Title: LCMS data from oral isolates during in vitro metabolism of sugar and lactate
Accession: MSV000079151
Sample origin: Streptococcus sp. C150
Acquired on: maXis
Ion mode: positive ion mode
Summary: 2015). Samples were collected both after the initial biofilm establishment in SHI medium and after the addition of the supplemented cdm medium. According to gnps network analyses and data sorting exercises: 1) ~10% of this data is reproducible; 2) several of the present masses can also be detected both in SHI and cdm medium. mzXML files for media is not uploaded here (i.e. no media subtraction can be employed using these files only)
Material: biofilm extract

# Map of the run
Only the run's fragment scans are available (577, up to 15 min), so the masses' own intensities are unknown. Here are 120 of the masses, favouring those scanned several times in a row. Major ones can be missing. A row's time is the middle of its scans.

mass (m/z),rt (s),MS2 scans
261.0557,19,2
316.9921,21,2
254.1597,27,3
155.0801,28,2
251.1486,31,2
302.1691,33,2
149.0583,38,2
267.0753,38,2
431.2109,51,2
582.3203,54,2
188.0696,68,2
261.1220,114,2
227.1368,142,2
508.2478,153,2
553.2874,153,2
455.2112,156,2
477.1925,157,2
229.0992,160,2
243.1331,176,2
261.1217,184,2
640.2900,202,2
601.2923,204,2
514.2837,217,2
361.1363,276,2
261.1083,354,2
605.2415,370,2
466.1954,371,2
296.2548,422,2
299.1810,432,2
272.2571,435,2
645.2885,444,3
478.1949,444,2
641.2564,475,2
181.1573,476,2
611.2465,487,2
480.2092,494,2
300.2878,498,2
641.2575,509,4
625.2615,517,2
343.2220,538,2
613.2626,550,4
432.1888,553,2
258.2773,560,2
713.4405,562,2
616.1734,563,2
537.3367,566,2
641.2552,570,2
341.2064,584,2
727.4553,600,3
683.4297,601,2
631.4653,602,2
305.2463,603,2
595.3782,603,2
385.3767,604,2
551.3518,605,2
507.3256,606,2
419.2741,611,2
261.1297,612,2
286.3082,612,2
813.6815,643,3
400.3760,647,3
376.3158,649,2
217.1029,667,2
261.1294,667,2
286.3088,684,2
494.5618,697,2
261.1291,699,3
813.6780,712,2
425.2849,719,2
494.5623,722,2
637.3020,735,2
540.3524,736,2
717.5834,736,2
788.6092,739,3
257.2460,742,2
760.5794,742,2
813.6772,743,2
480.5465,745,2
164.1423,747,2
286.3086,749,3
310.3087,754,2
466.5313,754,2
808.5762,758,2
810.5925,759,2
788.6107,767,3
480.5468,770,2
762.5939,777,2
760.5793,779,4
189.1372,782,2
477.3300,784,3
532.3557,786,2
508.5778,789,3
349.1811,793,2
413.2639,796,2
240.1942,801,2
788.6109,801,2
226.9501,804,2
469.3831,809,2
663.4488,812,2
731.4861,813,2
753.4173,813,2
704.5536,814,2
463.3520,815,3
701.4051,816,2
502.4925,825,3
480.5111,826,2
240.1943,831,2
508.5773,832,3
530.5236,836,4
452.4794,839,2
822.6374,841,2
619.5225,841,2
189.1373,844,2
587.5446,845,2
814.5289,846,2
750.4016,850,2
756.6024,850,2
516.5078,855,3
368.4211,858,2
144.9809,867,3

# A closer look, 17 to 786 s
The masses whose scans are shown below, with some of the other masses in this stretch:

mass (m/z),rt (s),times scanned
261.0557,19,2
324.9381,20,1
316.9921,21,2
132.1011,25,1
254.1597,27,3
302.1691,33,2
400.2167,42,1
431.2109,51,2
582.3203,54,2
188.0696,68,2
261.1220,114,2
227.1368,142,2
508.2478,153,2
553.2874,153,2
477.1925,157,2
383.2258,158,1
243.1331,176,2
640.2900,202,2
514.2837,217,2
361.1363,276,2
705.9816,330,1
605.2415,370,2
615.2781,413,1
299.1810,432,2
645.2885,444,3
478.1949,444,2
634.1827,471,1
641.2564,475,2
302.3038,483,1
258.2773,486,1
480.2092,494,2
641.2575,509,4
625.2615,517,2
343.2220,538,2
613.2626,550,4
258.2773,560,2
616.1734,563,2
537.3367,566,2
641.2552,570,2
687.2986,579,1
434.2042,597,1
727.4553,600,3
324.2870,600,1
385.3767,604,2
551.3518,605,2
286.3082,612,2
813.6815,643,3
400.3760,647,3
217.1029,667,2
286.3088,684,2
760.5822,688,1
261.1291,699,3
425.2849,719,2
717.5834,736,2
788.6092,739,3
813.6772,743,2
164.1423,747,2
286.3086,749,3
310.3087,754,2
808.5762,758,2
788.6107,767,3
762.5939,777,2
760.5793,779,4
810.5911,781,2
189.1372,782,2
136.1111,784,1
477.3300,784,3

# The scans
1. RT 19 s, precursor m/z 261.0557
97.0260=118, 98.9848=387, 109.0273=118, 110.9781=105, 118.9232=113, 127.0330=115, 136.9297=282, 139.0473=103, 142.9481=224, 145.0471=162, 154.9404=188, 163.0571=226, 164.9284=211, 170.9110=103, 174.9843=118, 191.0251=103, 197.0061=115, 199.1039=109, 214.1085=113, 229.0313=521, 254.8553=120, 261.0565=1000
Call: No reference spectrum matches. Formula: undetermined.

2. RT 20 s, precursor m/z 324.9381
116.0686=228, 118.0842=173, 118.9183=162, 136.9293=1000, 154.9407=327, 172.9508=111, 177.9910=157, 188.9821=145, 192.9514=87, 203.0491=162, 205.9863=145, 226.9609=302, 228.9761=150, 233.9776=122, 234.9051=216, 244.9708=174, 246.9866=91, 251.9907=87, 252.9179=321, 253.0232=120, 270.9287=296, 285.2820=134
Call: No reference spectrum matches. Formula: undetermined. Losses from the precursor: HPO3 to 244.9708, H3PO4 to 226.9609. Low-mass fragments fit 118.0842 C5H12NO2+, 116.0686 C5H10NO2+.

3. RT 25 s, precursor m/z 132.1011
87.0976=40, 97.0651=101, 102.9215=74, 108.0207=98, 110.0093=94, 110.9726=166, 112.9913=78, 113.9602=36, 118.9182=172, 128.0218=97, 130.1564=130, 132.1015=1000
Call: Ion formula probably C6H14NO2+. A better scan would help confirm this.

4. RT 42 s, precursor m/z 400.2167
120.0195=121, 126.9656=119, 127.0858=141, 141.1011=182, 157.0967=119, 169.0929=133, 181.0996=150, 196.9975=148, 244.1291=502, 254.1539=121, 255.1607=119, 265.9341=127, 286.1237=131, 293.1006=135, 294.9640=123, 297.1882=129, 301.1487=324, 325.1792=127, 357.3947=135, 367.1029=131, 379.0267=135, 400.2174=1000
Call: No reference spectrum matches. Formula: undetermined. Losses from the precursor: C2H5NO2 to 325.1792, C6H10O4 to 254.1539.

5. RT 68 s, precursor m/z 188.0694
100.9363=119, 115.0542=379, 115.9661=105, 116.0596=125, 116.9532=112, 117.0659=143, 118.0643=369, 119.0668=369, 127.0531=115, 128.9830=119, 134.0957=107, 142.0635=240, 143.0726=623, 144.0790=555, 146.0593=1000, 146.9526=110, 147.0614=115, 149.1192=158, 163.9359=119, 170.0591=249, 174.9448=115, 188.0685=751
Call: Ion formula probably C11H10NO2+. Estimated probability 0.86.
Fragment ions:
188.0685 precursor
170.0591 C11H8NO+ loss of H2O
146.0593 C9H8NO+ loss of C2H2O
144.0790 C10H10N+ loss of CO2
142.0635 C10H8N+ loss of CH2O2
127.0531 C10H7+ loss of CH3NO2
118.0643 C8H8N+ loss of C3H2O2
115.0542 C9H7+ loss of C2H3NO2

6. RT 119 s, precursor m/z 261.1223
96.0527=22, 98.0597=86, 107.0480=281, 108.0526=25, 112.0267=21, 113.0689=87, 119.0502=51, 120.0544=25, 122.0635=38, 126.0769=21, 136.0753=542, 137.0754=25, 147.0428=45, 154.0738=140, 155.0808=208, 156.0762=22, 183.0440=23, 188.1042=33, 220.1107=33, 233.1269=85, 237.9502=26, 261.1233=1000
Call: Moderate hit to cyclo(tyrosyl-prolyl), O=C1NC(Cc2ccc(O)cc2)C(=O)N2CCCC12; C14H16N2O3 as [M+H]+. The formula is firmer than the structure. Belongs to Organic acids and derivatives / Carboxylic acids and derivatives.
Fragment ions:
261.1233 precursor
233.1269 C13H17N2O2+ loss of CO
155.0808 C7H11N2O2+ loss of C7H6O
147.0428 C9H7O2+ loss of C5H10N2O
136.0753 C8H10NO+ loss of C6H7NO2
119.0502 C8H7O+ loss of C6H10N2O2
113.0689 C5H9N2O+ loss of C9H8O2
107.0480 C7H7O+ loss of C7H10N2O2
98.0597 C5H8NO+ loss of C9H9NO2

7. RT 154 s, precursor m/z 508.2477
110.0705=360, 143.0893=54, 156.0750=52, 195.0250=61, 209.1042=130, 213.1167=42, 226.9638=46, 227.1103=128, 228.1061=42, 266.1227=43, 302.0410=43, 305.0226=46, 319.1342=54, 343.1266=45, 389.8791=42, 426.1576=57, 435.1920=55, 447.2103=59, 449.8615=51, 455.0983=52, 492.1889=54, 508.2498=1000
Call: Likely formula C22H33N7O7 ([M+H]+, ion C22H34N7O7+). A better scan would help confirm this. Estimated probability 0.78.
Fragment ions:
508.2498 precursor
110.0705 C5H8N3+

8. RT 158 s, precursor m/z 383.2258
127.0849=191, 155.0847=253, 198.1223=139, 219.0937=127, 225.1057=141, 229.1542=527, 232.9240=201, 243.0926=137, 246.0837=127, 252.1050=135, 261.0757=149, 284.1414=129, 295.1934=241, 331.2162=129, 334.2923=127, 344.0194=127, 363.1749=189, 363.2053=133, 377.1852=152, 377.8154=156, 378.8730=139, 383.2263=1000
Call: Ion formula probably C18H31N4O5+. A better scan would help confirm this.

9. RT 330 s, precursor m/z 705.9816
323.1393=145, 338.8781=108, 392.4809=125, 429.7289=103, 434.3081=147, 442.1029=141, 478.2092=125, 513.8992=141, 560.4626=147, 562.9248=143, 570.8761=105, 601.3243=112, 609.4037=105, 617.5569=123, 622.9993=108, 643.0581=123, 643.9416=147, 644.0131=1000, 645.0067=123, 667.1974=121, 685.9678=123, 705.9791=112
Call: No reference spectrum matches. Tentative formulas, best first: C19H22FKNO20S2+ 0.99. The first would be C19H22FNO20S2 as [M+K]+. Under C19H22FKNO20S2+: assigned product ions: 685.9678 C19H21KNO20S2+, 643.9416 C17H16FKNO18S2+, 442.1029 C15H21FNO13+, 338.8781 C4FO13S2+. Losses from the precursor: HF to 685.9678.

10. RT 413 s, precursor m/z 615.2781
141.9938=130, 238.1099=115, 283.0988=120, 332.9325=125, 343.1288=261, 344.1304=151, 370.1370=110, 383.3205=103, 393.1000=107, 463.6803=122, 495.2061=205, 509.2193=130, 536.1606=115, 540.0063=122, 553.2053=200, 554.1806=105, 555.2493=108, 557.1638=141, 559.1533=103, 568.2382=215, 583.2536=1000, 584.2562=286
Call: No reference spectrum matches. Formula: undetermined. Losses from the precursor: C2H4O2 to 555.2493.

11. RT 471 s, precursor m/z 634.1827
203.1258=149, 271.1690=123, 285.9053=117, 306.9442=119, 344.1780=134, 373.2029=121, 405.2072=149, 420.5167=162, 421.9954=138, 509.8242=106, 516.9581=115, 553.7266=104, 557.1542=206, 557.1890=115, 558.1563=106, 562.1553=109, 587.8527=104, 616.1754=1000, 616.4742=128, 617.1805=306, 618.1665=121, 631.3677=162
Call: Level 4: C31H37BrFNO7 | [M+H]+.
Fragment ions:
616.1754 C31H36BrFNO6+ loss of H2O
557.1890 C30H38BrO5+ loss of CFNO2
344.1780 C24H23FN+
306.9442 C9H8BrO7+
203.1258 C10H19O4+

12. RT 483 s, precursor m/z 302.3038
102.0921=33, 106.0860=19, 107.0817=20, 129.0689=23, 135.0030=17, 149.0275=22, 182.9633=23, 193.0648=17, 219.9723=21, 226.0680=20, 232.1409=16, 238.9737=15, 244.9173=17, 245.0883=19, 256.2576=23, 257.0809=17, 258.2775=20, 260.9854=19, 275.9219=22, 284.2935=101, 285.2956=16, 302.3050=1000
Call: Ion formula probably C18H40NO2+.

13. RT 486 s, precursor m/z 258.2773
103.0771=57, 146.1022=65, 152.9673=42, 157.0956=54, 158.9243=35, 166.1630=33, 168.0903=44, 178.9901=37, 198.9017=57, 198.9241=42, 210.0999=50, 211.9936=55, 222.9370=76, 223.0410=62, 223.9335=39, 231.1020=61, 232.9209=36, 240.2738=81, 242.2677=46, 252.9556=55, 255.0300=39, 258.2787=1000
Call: Ion formula probably C16H36NO+. A better scan would help confirm this.

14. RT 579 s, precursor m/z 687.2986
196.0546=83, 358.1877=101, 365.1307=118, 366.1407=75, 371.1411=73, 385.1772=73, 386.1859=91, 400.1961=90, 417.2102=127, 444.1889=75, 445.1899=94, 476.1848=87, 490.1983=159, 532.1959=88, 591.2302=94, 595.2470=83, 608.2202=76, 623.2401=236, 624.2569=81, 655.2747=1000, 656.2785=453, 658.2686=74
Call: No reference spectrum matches. Formula: undetermined.

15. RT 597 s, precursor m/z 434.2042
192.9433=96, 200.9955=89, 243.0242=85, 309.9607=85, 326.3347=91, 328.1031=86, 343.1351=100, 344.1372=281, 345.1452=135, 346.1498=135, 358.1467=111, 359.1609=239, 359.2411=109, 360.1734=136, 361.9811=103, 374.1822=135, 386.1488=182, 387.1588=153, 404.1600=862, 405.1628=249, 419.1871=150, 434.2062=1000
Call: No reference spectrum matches. Formula: undetermined. Losses from the precursor: C2H4O2 to 374.1822, C3H9NO2 to 343.1351.

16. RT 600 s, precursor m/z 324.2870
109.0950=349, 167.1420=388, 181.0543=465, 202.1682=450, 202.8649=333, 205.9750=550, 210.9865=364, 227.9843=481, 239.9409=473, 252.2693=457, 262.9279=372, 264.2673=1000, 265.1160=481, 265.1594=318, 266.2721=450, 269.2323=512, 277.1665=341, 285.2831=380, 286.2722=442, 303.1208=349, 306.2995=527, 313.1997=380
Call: Ion formula probably C20H38NO2+. A better scan would help confirm this. Much of the strong signal is not assigned to this ion.

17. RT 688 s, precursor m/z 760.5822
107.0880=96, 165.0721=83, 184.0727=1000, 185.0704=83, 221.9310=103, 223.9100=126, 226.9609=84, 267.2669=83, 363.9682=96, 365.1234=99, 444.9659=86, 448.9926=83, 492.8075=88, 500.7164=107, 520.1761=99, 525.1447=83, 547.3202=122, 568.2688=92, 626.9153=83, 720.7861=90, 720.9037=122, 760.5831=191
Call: Tentatively the lipid PC 34:1 (C42H82NO8P, [M+H]+). Estimated probability 0.58.
Fragment ions:
760.5831 precursor
267.2669 C18H35O+
184.0727 C5H15NO4P+

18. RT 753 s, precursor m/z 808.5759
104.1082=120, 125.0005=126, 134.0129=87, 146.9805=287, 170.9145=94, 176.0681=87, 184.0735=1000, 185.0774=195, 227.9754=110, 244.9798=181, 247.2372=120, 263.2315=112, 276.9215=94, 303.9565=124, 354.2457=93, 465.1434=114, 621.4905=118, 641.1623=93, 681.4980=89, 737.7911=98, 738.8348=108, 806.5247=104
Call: Likely formula C42H82NO11P ([M+H]+, ion C42H83NO11P+). Estimated probability 0.75. Class: Glycerophospholipids.
Chance of each structure:
CCCCCCCCCCCCCCCC(=O)OCC(COP(=O)([O-])OCC[N+](C)(C)C)OC(=O)CCCCCCCC1OOC(CCCCCCCC)O1 as [M+H]+ (0.46)
CCCCCCCCCCCCCCCC(=O)OCC(COP(=O)(O)OCC[N+](C)(C)C)OC(=O)CCCCCCCC1OOOC1CCCCCCCC as [M]+ (0.06)
none of these (0.48)
Fragment ions:
125.0005 C2H6O4P+
104.1082 C5H14NO+

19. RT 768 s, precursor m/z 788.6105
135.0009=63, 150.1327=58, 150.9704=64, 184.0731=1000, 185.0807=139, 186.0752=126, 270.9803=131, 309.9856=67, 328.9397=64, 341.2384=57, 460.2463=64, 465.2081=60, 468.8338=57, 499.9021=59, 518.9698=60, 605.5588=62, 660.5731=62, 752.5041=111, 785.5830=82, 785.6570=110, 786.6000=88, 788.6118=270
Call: Ion formula probably C44H87NO8P+. A better scan would help confirm this. Estimated probability 0.79.
Fragment ions:
788.6118 precursor
185.0807 C9H13O4+
184.0731 C5H15NO4P+

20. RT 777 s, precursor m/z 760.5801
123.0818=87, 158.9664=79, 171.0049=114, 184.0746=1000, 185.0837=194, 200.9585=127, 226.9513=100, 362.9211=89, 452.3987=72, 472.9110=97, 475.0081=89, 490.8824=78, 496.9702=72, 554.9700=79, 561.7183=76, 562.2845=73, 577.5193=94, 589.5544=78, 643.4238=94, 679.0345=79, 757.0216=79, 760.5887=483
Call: Probably PC 34:1, C42H82NO8P, as [M+H]+. A better scan would help confirm this. Estimated probability 0.85.
Fragment ions:
760.5887 precursor
589.5544 C39H73O3+ loss of C3H10NO5P
577.5193 C37H69O4+ loss of C5H14NO4P
171.0049 C3H8O6P+
123.0818 C8H11O+

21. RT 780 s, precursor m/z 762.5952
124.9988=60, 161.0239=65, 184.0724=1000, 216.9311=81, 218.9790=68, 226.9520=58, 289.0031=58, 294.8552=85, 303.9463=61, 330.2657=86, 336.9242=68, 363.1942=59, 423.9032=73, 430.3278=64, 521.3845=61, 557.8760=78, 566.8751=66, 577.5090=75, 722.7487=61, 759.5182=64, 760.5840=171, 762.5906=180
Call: Ion formula probably C42H85NO8P+. A better scan would help confirm this. Estimated probability 0.59.
Fragment ions:
762.5906 precursor
330.2657 C18H36NO4+
184.0724 C5H15NO4P+
161.0239 C9H5O3+
124.9988 C2H6O4P+

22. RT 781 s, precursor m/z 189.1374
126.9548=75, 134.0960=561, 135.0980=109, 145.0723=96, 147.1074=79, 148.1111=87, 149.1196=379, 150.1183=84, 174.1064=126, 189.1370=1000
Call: Composition C12H17N2+; not identified further. A better scan would help confirm this. Estimated probability 0.96.
Fragment ions:
189.1370 precursor
148.1111 C10H14N+ loss of C2H3N
134.0960 C9H12N+ loss of C3H5N

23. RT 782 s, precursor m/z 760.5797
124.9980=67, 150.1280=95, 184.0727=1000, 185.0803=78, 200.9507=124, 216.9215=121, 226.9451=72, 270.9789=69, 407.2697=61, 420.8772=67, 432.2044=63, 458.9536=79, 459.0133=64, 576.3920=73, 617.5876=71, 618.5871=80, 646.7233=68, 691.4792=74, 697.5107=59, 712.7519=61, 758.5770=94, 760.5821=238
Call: Likely formula C42H82NO8P ([M+H]+, ion C42H83NO8P+). Estimated probability 0.79. Class: Glycerophospholipids. A better scan would help confirm this.
Fragment ions:
760.5821 precursor
697.5107 C40H74O7P+
617.5876 C41H77O3+ loss of CH6NO5P
185.0803 C9H13O4+
184.0727 C5H15NO4P+
150.1280 C10H16N+
124.9980 C2H6O4P+

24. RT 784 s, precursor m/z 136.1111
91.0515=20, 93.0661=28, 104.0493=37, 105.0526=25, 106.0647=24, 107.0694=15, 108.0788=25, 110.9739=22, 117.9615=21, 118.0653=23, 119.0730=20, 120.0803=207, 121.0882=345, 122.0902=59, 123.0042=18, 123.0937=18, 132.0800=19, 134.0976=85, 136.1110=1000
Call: Ion formula probably C9H14N+. A better scan would help confirm this. Estimated probability 0.90.
Fragment ions:
136.1110 precursor
120.0803 C8H10N+ loss of CH4
108.0788 C7H10N+ loss of C2H4
106.0647 C7H8N+ loss of C2H6

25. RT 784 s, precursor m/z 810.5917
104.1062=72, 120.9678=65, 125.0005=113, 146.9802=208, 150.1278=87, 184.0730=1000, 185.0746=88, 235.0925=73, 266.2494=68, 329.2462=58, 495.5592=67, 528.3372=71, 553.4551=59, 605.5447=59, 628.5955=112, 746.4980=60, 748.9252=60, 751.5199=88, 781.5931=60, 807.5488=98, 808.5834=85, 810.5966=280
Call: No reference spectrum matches. Formula: undetermined. Low-mass fragments fit 104.1062 C5H14NO+.

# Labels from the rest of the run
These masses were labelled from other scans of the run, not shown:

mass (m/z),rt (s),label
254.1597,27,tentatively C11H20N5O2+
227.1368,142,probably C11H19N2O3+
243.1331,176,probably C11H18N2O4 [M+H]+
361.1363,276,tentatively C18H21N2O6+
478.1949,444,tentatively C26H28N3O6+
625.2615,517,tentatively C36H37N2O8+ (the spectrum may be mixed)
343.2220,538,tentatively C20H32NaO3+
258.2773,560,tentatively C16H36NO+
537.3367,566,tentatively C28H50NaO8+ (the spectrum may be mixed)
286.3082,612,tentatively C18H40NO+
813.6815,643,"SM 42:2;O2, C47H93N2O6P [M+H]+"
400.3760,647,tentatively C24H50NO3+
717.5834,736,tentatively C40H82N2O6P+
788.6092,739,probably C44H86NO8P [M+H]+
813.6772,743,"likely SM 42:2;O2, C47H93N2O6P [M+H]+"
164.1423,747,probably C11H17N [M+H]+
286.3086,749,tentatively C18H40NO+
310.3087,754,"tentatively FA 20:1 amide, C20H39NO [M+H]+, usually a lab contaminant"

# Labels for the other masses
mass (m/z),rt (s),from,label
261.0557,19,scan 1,no label
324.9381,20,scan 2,no label
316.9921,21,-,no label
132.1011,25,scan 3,tentatively C6H14NO2+
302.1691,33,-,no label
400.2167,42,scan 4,no label
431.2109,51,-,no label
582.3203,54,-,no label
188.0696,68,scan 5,tentatively C11H10NO2+
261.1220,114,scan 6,"tentatively cyclo(tyrosyl-prolyl) or an isomer, C14H16N2O3 [M+H]+"
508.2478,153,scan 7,probably C22H33N7O7 [M+H]+
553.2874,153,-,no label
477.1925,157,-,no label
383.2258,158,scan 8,tentatively C18H31N4O5+
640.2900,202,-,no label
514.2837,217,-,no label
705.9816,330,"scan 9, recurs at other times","no label (perhaps background, or a peak's tail)"
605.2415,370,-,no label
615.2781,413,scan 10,no label
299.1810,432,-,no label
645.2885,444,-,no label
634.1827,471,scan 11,probably C31H37BrFNO7 [M+H]+
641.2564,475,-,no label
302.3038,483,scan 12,tentatively C18H40NO2+
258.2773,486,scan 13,tentatively C16H36NO+
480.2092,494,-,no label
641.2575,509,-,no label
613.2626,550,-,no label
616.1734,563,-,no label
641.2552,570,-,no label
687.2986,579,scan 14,no label
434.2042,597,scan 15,no label
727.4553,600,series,"probably an ethoxylated polymer, one of a series 44.026 Da apart in neutral mass"
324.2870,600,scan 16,tentatively C20H38NO2+ (the spectrum may be mixed)
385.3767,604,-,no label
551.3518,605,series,"probably an ethoxylated polymer, one of a series 44.026 Da apart in neutral mass"
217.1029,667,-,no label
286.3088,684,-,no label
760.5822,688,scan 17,"tentatively PC 34:1, C42H82NO8P [M+H]+"
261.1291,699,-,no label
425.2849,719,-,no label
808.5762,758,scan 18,probably C42H82NO11P [M+H]+
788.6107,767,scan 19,tentatively C44H87NO8P+
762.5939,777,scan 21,tentatively C42H85NO8P+
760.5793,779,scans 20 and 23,"likely PC 34:1, C42H82NO8P [M+H]+"
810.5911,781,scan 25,no label
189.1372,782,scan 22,probably C12H17N2+
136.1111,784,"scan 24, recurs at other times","tentatively C9H14N+ (perhaps background, or a peak's tail)"
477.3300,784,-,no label